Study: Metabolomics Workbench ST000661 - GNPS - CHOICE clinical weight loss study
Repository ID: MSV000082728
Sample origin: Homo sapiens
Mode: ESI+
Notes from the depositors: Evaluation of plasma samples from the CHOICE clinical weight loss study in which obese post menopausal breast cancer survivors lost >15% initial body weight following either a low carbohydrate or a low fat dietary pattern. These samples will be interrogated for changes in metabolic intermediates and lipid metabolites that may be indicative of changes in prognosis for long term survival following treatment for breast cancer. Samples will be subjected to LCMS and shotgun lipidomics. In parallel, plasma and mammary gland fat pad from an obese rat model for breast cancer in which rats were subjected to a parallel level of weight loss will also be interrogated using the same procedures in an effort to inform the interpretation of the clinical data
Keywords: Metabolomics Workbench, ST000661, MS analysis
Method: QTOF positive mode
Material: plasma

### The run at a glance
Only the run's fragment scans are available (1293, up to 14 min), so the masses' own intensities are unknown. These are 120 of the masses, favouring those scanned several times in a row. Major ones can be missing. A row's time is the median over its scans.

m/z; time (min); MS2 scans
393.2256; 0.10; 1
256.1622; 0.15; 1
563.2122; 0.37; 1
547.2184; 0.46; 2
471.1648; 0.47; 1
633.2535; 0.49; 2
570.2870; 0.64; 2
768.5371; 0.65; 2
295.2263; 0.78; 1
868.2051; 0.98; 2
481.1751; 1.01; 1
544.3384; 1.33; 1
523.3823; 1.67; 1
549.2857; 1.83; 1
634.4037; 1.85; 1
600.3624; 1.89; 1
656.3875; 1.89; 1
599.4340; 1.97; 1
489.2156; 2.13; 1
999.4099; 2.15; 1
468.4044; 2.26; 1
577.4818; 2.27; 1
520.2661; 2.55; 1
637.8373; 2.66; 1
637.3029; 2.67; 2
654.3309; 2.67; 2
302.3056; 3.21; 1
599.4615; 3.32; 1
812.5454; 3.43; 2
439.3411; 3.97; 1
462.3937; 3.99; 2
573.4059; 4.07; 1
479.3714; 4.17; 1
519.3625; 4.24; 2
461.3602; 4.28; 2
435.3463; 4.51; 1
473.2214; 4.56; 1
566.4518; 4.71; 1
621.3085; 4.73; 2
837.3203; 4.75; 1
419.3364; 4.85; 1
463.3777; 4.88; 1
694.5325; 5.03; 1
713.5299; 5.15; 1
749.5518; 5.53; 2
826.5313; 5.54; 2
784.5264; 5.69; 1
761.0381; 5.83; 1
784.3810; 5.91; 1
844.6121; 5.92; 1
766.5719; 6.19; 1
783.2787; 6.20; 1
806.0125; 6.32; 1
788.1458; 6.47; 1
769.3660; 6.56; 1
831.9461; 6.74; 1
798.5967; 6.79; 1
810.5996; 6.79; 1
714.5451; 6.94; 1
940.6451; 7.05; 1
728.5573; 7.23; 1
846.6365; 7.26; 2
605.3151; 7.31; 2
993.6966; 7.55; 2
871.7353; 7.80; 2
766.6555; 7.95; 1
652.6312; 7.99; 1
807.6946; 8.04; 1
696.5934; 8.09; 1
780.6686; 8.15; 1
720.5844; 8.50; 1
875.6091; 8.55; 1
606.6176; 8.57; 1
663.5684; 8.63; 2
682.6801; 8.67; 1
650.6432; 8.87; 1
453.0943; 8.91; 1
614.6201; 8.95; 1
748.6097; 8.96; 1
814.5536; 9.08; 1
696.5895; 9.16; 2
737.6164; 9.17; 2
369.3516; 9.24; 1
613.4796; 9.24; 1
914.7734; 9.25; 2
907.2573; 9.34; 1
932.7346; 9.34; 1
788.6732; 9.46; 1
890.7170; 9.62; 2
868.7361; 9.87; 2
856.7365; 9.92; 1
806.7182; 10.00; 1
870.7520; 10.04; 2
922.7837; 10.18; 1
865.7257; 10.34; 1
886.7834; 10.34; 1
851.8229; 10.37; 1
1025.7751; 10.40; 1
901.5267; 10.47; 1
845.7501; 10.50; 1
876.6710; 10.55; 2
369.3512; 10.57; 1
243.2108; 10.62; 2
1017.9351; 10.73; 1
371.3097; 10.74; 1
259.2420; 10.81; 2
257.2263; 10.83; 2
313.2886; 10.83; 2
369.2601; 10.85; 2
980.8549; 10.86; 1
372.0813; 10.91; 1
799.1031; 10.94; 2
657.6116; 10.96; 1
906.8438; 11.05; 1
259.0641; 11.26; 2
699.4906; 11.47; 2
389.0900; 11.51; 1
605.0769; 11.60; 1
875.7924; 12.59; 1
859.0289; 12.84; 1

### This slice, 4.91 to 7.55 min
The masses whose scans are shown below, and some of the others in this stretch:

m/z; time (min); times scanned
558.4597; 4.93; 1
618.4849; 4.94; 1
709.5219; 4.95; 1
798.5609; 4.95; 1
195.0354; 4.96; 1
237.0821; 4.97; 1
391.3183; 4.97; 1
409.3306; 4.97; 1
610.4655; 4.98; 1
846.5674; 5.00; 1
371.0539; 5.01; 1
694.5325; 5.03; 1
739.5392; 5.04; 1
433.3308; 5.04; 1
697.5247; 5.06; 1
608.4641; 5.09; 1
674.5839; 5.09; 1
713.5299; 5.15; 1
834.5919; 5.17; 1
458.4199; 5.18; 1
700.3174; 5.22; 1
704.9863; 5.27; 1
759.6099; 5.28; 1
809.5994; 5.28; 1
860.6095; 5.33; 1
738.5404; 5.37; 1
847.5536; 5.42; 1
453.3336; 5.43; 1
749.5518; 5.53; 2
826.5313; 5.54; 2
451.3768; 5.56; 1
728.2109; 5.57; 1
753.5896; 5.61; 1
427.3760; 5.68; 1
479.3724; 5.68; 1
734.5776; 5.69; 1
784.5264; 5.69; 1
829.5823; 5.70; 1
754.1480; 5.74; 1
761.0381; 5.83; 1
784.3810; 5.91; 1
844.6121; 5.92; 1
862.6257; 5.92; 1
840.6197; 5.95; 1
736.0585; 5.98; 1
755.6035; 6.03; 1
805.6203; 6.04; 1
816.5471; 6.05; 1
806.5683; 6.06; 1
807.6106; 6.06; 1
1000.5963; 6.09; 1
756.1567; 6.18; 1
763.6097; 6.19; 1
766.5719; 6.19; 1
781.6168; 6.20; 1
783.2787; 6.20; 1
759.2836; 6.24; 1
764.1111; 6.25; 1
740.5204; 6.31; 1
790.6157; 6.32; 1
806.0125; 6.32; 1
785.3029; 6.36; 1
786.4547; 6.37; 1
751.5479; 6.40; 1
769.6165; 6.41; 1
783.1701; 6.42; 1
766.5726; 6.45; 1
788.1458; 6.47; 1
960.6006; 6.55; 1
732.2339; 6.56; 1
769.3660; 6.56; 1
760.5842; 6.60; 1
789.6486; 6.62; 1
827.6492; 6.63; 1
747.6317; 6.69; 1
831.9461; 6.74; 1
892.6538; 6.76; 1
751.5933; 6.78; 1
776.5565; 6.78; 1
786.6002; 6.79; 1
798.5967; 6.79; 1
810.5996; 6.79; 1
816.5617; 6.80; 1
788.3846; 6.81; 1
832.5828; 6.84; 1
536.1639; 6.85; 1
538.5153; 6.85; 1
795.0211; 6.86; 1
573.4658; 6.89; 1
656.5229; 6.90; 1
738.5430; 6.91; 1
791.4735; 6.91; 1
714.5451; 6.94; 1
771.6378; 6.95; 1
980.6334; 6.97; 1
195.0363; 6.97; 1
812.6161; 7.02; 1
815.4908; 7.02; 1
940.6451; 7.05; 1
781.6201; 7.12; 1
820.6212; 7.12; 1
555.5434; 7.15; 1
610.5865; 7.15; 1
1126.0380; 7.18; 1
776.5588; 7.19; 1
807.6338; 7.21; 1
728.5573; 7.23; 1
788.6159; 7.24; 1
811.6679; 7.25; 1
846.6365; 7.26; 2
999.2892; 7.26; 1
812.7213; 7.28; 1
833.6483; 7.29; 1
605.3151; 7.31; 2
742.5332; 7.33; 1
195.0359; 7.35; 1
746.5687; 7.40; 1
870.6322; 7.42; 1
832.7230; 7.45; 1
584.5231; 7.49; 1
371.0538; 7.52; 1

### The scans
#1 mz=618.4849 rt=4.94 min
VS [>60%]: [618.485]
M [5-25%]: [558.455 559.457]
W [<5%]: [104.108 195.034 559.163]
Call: Ion formula probably C34H69NO6P+. This scan alone may not settle the call.

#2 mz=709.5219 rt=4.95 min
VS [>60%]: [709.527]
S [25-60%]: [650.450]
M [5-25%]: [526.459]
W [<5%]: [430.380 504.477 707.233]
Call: Ion C38H75N2NaO6P+, likely [M+Na]+ of C38H75N2O6P; structure open. (p = 0.91).
Peak formulas, by exact mass: 526.459 C33H61NNaO2+ | 650.450 C35H66NNaO6P+ (C3H9N lost) | 709.527 C38H75N2NaO6P+ precursor

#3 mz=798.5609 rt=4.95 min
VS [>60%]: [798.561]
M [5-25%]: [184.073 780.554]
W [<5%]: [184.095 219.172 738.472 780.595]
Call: Ion C44H81NO9P+, likely [M+H]+ of C44H80NO9P; structure open. (p = 0.87).
Peak formulas, by exact mass: 184.073 C5H15NO4P+ | 780.554 C44H79NO8P+ (H2O lost) | 798.561 C44H81NO9P+ precursor

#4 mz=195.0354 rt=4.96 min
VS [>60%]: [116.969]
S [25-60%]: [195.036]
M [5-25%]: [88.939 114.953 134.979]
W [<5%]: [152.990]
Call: Reads as inorganic or metal-containing ion. (p = 0.80)

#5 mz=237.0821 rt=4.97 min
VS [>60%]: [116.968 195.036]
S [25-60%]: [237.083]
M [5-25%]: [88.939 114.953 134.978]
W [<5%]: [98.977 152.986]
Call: Reads as inorganic or metal-containing ion. (p = 0.93)

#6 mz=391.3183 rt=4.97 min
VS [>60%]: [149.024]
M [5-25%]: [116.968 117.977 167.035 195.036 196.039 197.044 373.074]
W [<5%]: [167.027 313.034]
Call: Ion formula probably C25H43O3+. This ion alone may not settle the call.

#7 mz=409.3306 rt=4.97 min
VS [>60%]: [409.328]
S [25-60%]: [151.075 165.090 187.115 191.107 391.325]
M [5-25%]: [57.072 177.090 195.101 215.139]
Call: Tentative formulas, best first: C25H45O4+, score 0.33. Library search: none.

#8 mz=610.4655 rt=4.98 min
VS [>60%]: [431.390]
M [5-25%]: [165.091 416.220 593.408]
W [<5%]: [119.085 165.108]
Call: [M+NH4]+ of C35H60O7; a weak lead is Cc1c(C)c2c(c(C)c1OC1OC(CO)C(O)C(O)C1O)CCC(C)(CCCC(C)CCCC(C)CCCC(C)C)O2 or something close to it. (p = 0.66).
Peak formulas, by exact mass: 119.085 C9H11+ | 165.091 C10H13O2+ | 431.390 C29H51O2+

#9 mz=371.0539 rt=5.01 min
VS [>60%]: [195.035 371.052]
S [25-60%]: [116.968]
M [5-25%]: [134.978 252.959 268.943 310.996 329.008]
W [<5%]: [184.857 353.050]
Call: Reads as metal adduct ion. (p = 0.78)

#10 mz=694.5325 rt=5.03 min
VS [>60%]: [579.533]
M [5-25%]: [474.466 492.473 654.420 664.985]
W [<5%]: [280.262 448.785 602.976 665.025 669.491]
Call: Ion formula probably C37H77NO8P+. This scan alone may not settle the call.

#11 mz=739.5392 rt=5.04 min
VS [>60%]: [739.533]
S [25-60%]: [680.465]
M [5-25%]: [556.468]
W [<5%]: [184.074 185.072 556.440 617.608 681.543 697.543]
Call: Ion C39H77N2NaO7P+, likely [M+Na]+ of C39H77N2O7P; structure open. (p = 0.93).
Peak formulas, by exact mass: 556.468 C34H63NNaO3+ | 680.465 C36H68NNaO7P+ (C3H9N lost) | 739.533 C39H77N2NaO7P+ precursor

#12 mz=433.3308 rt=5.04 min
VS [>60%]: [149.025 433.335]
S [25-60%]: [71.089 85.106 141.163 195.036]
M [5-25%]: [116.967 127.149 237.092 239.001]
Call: Low-mass fragments fit 141.163 C10H21+, 127.149 C9H19+. Formula: undetermined. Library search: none.

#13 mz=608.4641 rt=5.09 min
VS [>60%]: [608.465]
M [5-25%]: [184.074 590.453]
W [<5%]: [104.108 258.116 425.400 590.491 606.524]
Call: Level 3: LPC 24:0 | C32H66NO7P | [M+H]+. The spectrum gives chain length, not branching or attachment site.
Peak formulas, by exact mass: 184.074 C5H15NO4P+ | 425.400 C27H53O3+ | 590.453 C32H65NO6P+ (H2O lost) | 608.465 C32H67NO7P+ precursor

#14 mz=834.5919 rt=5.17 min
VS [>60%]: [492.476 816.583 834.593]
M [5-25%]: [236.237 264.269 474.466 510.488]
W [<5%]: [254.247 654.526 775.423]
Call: Level 3: C44H83NO13 | [M+H]+ | Hex2Cer 32:1;O2 or isomer.
Peak formulas, by exact mass: 236.237 C16H30N+ | 264.269 C18H34N+ | 474.466 C32H60NO+ | 816.583 C44H82NO12+ (H2O lost) | 834.593 C44H84NO13+ precursor

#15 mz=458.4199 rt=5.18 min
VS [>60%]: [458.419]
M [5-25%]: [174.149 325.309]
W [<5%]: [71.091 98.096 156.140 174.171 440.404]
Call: Ion C27H56NO4+, likely [M+H]+ of C27H55NO4; structure open. (p = 0.94).
Candidates for C27H55NO4 [M+H]+, with the chance of each: CCCCCCCCCCCCCCCCCC(=O)OC(C)CN(CC(C)O)CC(C)O (in silico) (0.10) | none of these (0.90)
Peak formulas, by exact mass: 98.096 C6H12N+ | 174.149 C9H20NO2+ | 325.309 C21H41O2+ | 458.419 C27H56NO4+ precursor

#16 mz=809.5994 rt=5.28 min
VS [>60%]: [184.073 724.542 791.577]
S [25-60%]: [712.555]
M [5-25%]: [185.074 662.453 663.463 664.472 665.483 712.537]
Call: Ion C42H86N2O10P+, likely [M+NH4]+ of C42H82NO10P; structure open.

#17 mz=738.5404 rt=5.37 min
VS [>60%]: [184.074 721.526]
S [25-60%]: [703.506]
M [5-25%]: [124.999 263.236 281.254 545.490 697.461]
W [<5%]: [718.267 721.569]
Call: [M+H]+ of PC O-34:5, C42H76NO7P (rule-based lipid annotation). Sum composition; the individual chains are not resolved.
Peak formulas, by exact mass: 124.999 C2H6O4P+ | 184.074 C5H15NO4P+ | 263.236 C18H31O+ | 545.490 C36H65O3+ | 703.506 C42H72O6P+ (H2O + NH3 lost)

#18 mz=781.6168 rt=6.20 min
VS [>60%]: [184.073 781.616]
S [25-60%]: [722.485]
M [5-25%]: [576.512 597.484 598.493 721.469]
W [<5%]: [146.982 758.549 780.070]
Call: [M+H]+ of SM 40:4;O2, C45H85N2O6P. (p = 0.94).
Peak formulas, by exact mass: 184.073 C5H15NO4P+ | 576.512 C33H71NO4P+ | 781.616 C45H86N2O6P+ precursor

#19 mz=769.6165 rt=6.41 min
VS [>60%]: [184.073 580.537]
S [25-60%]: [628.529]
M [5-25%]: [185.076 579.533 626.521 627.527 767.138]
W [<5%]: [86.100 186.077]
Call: The ion is best explained as C44H86N2O6P+.
Peak formulas, by exact mass: 184.073 C5H15NO4P+

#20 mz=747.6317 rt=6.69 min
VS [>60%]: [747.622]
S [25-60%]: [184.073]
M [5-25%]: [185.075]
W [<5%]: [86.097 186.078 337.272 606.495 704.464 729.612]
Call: sphingomyelin; SM 37:0;O2; C42H87N2O6P; [M+H]+. Only the total of carbons and double bonds is known.
Peak formulas, by exact mass: 184.073 C5H15NO4P+

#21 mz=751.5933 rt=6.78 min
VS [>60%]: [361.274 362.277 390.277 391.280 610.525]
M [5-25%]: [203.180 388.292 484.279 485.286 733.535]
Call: Tentative formulas, best first: C40H84N2O8P+, score 0.21. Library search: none.

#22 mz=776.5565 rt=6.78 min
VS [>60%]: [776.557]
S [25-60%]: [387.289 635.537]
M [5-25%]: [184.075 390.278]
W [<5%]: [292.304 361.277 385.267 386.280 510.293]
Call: Composition C45H79NO7P+; not identified further. (p = 0.99).
Peak formulas, by exact mass: 184.075 C12H10NO+ | 386.280 C21H41NO3P+ | 387.289 C25H39O3+ | 776.557 C45H79NO7P+ precursor

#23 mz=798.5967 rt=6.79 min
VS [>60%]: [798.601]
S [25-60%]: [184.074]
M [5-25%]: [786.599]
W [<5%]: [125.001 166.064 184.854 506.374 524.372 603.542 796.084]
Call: Composition C45H85NO8P+; not identified further. (p = 0.97). Class: Glycerophospholipids.
Peak formulas, by exact mass: 125.001 C2H6O4P+ | 184.074 C5H15NO4P+ | 524.372 C26H55NO7P+ | 798.601 C45H85NO8P+ precursor

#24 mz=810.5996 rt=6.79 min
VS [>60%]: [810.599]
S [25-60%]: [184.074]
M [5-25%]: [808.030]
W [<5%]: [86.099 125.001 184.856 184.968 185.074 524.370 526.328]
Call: Level 3: PC 38:4 | C46H84NO8P | [M+H]+. Only the total of carbons and double bonds is known.
Peak formulas, by exact mass: 184.074 C5H15NO4P+ | 524.370 C26H55NO7P+ | 810.599 C46H85NO8P+ precursor

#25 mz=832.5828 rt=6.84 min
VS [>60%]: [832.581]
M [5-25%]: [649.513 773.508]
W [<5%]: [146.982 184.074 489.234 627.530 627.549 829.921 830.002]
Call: Elutes with scan 24, and the two masses fit one molecule, C46H84NO8P, as [M+H]+ there and [M+Na]+ here. The ion is then C46H84NNaO8P+.
Peak formulas, by exact mass: 146.982 C2H5NaO4P+ | 773.508 C43H75NaO8P+ (C3H9N lost) | 832.581 C46H84NNaO8P+ precursor

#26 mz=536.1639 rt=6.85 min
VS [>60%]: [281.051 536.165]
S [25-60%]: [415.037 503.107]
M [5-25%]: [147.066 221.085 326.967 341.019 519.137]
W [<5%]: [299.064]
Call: Reads as siloxane background ion. (p = 0.95)

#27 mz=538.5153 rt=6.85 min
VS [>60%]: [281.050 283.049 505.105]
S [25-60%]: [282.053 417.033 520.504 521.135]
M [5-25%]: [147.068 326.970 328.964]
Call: Composition C34H68NO3+; not identified further. Much of the strong signal is not assigned to this ion.

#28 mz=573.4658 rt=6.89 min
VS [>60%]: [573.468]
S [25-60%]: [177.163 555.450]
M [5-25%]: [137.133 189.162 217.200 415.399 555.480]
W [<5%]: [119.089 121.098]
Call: Ion formula probably C40H61O2+.

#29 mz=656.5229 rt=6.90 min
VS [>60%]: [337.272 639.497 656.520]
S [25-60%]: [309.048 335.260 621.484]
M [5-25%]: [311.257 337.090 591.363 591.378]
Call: Precursor ion composition C41H70NO5+; no structure assigned.
Peak formulas, by exact mass: 311.257 C19H35O3+ | 335.260 C24H33N+• | 337.272 C21H37O3+ | 639.497 C41H67O5+ (NH3 lost) | 656.520 C41H70NO5+ precursor

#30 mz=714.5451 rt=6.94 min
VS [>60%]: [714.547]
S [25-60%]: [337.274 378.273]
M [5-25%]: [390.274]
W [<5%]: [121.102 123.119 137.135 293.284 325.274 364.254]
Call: Ion formula probably C40H77NO7P+. This scan alone may not settle the call. (p = 0.87).
Peak formulas, by exact mass: 293.284 C20H37O+ | 337.274 C21H37O3+ | 714.547 C40H77NO7P+ precursor

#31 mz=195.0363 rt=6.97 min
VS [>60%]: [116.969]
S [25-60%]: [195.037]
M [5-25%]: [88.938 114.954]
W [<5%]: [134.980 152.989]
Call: Reads as inorganic or metal-containing ion. (p = 0.80)

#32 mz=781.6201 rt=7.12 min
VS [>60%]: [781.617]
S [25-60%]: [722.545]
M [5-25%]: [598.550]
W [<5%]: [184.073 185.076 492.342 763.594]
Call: Ion C43H87N2NaO6P+, likely [M+Na]+ of C43H87N2O6P; structure open. (p = 0.90).
Peak formulas, by exact mass: 722.545 C40H78NNaO6P+ (C3H9N lost) | 781.617 C43H87N2NaO6P+ precursor

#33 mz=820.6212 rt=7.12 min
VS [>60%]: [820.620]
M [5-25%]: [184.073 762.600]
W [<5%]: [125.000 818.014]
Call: Ion C48H87NO7P+, likely [M+H]+ of C48H86NO7P; structure open. (p = 0.94). Class: Glycerophospholipids.
Peak formulas, by exact mass: 184.073 C5H15NO4P+ | 820.620 C48H87NO7P+ precursor

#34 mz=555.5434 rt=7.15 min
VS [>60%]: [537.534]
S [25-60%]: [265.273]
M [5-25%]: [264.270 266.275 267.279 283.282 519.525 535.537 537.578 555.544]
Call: Precursor loses H2O to 537.534, HF to 535.537, 2 H2O to 519.525. Formula: undetermined. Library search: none.

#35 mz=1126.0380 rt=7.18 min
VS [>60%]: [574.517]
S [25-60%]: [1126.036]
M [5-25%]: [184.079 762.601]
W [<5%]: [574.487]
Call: Ion formula probably C70H138N2NaO6+. This ion alone may not settle the call. Much of the strong signal is not assigned to this ion.

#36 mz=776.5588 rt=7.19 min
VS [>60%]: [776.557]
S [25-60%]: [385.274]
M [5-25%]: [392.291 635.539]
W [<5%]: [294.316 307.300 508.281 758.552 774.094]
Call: A weak lead: PE O-40:7, C45H78NO7P, [M+H]+. (p = 0.51).
Peak formulas, by exact mass: 385.274 C25H37O3+ | 392.291 C20H43NO4P+ | 508.281 C27H43NO6P+ | 635.539 C43H71O3+ | 776.557 C45H79NO7P+ precursor

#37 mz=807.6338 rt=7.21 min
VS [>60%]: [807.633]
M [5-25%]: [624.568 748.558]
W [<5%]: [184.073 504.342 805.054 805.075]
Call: Likely the lipid SM 40:2;O2 (C45H89N2O6P, [M+Na]+). This scan alone may not settle the call. (p = 0.88).
Peak formulas, by exact mass: 624.568 C40H75NNaO2+ | 748.558 C42H80NNaO6P+ (C3H9N lost) | 807.633 C45H89N2NaO6P+ precursor

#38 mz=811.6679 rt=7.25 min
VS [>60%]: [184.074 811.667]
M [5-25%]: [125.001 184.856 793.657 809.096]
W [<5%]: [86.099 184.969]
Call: Lipid: SM 42:3;O2 (C47H91N2O6P, [M+H]+).
Peak formulas, by exact mass: 125.001 C2H6O4P+ | 184.074 C5H15NO4P+ | 793.657 C47H90N2O5P+ (H2O lost) | 811.667 C47H92N2O6P+ precursor

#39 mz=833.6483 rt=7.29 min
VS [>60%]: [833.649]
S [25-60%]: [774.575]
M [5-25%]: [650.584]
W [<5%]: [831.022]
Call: Appears at about the same time as scan 38, and the two masses fit one molecule, C47H91N2O6P, as [M+H]+ there and [M+Na]+ here. Likely the lipid SM 42:3;O2 (C47H91N2O6P, [M+Na]+). (p = 0.82).
Peak formulas, by exact mass: 774.575 C44H82NNaO6P+ (C3H9N lost) | 833.649 C47H91N2NaO6P+ precursor

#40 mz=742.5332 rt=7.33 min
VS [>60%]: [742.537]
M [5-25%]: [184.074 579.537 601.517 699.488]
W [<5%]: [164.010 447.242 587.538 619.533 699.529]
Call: Ion formula probably C39H78NNaO8P+. (p = 0.87).
Peak formulas, by exact mass: 579.537 C37H71O4+ | 587.538 C37H72NaO3+ | 601.517 C37H70NaO4+ | 699.529 C38H77NaO7P+ (HNCO lost) | 742.537 C39H78NNaO8P+ precursor

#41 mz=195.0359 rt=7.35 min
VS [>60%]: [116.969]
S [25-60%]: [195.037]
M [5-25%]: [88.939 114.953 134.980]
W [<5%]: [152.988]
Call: Reads as inorganic or metal-containing ion. (p = 0.80)

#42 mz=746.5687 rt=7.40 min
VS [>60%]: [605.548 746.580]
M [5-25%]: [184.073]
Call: Composition C41H81NO8P+; not identified further. (p = 1.00).
Peak formulas, by exact mass: 184.073 C5H15NO4P+ | 605.548 C39H73O4+

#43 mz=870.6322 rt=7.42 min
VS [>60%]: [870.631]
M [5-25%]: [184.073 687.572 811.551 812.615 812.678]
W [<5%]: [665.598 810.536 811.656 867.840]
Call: Ion formula probably C50H90NNaO7P+.

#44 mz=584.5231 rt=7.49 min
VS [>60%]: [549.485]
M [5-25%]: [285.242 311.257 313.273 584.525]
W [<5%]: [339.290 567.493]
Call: Fragments are those of a diacylglycerol. Mass fits DG 16:0_16:1, C35H66O5, as [M+NH4]+. Double-bond positions are not determined.
Peak formulas, by exact mass: 285.242 C17H33O3+ | 311.257 C19H35O3+ | 313.273 C19H37O3+ | 339.290 C21H39O3+ | 549.485 C35H65O4+ (H2O + NH3 lost) | 584.525 C35H70NO5+ precursor

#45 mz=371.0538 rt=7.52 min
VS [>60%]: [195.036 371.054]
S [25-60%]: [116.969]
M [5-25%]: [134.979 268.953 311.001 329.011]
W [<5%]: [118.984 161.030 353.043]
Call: Reads as metal adduct ion. (p = 0.78)

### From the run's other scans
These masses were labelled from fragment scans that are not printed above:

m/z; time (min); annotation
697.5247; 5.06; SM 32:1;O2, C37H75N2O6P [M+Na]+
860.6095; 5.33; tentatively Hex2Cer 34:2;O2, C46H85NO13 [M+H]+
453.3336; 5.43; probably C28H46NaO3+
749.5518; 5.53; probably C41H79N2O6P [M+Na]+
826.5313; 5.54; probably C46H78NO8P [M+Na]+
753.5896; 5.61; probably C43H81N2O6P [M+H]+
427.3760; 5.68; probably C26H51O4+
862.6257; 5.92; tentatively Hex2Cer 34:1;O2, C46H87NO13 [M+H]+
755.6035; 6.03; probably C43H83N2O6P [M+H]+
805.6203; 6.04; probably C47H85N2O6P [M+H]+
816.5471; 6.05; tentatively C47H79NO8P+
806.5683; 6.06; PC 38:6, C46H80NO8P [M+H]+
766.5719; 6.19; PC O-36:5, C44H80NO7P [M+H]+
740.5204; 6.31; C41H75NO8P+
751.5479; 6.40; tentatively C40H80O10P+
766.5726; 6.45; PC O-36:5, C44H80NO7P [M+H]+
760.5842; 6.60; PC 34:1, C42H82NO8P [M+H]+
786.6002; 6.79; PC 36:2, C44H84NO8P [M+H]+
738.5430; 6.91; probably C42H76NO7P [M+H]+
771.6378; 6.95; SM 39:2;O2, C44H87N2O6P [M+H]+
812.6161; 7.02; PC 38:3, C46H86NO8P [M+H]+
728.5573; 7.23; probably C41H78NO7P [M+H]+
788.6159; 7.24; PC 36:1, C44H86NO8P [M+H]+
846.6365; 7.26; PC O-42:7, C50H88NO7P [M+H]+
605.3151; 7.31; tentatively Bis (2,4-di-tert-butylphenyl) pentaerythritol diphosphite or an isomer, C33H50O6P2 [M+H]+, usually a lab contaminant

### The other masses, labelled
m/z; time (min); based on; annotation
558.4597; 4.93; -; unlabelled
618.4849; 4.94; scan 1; tentatively C34H69NO6P+
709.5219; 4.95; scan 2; probably C38H75N2O6P [M+Na]+
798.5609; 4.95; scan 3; probably C44H80NO9P [M+H]+
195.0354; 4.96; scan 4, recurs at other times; probably an inorganic or metal-containing ion (perhaps background, or a peak's tail)
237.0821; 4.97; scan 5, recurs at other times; probably an inorganic or metal-containing ion (perhaps background, or a peak's tail)
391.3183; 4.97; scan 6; tentatively C25H43O3+
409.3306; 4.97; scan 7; unlabelled
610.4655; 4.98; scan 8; tentatively Cc1c(C)c2c(c(C)c1OC1OC(CO)C(O)C(O)C1O)CCC(C)(CCCC(C)CCCC(C)CCCC(C)C)O2 or an isomer, C35H60O7 [M+NH4]+
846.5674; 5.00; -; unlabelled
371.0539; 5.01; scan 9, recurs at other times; probably a metal adduct ion (perhaps background, or a peak's tail)
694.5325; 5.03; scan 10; tentatively C37H77NO8P+
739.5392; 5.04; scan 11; probably C39H77N2O7P [M+Na]+
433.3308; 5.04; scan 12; unlabelled
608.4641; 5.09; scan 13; LPC 24:0, C32H66NO7P [M+H]+
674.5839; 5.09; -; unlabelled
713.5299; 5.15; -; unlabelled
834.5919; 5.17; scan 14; tentatively Hex2Cer 32:1;O2 or an isomer, C44H83NO13 [M+H]+
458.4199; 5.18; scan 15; probably C27H55NO4 [M+H]+
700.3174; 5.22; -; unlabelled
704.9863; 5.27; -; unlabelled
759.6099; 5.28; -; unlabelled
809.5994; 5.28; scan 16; probably C42H82NO10P [M+NH4]+
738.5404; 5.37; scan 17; PC O-34:5, C42H76NO7P [M+H]+
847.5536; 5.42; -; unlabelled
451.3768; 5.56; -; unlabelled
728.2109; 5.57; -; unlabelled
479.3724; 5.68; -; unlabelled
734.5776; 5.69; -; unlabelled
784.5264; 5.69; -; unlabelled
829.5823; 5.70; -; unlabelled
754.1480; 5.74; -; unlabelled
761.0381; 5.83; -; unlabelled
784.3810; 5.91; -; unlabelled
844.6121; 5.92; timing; probably [M+H-H2O]+ of the molecule that gives 862.6257 (tentatively Hex2Cer 34:1;O2)
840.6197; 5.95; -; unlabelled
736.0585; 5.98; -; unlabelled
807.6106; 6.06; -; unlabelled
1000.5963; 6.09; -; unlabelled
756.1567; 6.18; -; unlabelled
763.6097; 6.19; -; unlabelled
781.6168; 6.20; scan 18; SM 40:4;O2, C45H85N2O6P [M+H]+
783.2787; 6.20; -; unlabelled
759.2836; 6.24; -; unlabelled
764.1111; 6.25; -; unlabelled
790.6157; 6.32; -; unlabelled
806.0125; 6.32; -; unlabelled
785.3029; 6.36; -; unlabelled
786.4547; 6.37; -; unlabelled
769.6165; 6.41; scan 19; C44H86N2O6P+
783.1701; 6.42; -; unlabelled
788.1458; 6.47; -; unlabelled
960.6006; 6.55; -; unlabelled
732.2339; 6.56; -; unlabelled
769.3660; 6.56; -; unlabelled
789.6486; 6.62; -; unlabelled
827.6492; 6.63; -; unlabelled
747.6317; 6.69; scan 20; SM 37:0;O2, C42H87N2O6P [M+H]+
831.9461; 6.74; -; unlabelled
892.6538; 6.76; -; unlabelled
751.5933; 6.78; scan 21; unlabelled
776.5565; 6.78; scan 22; C45H79NO7P+
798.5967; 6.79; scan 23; C45H85NO8P+
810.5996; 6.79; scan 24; PC 38:4, C46H84NO8P [M+H]+
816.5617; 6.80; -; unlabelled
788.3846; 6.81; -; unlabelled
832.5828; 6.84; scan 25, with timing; probably [M+Na]+ of the molecule that gives 810.5996 (PC 38:4)
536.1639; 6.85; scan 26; probably a siloxane background ion
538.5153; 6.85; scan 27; probably C34H68NO3+ (the spectrum may be mixed)
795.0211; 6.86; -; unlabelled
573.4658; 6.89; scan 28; tentatively C40H61O2+
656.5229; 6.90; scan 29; C41H70NO5+
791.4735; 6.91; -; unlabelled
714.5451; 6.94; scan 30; tentatively C40H77NO7P+
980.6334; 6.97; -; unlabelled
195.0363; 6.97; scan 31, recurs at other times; probably an inorganic or metal-containing ion (perhaps background, or a peak's tail)
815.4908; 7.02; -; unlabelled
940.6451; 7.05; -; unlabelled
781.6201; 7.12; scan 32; probably C43H87N2O6P [M+Na]+
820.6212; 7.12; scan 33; probably C48H86NO7P [M+H]+
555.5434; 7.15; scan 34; unlabelled
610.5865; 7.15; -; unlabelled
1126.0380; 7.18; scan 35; tentatively C70H138N2NaO6+ (the spectrum may be mixed)
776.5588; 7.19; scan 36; tentatively PE O-40:7, C45H78NO7P [M+H]+
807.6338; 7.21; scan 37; likely SM 40:2;O2, C45H89N2O6P [M+Na]+
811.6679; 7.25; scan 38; SM 42:3;O2, C47H91N2O6P [M+H]+
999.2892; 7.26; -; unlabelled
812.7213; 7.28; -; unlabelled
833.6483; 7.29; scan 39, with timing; probably [M+Na]+ of the molecule that gives 811.6679 (SM 42:3;O2)
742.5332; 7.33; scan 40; tentatively C39H78NNaO8P+
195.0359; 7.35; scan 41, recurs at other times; probably an inorganic or metal-containing ion (perhaps background, or a peak's tail)
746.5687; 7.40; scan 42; C41H81NO8P+
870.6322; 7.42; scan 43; tentatively C50H90NNaO7P+
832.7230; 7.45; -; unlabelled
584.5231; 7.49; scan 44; DG 16:0_16:1, C35H66O5 [M+NH4]+
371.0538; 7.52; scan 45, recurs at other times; probably a metal adduct ion (perhaps background, or a peak's tail)

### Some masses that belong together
- At 5.92 min, 2 masses probably come from one molecule, tentatively Hex2Cer 34:1;O2 (C46H87NO13): 862.6257 [M+H]+ and 844.6121 [M+H-H2O]+.
- At 6.79 min, 2 masses probably come from one molecule, PC 38:4 (C46H84NO8P): 810.5996 [M+H]+ and 832.5828 [M+Na]+.
- At 7.25 min, 2 masses probably come from one molecule, SM 42:3;O2 (C47H91N2O6P): 811.6679 [M+H]+ and 833.6483 [M+Na]+.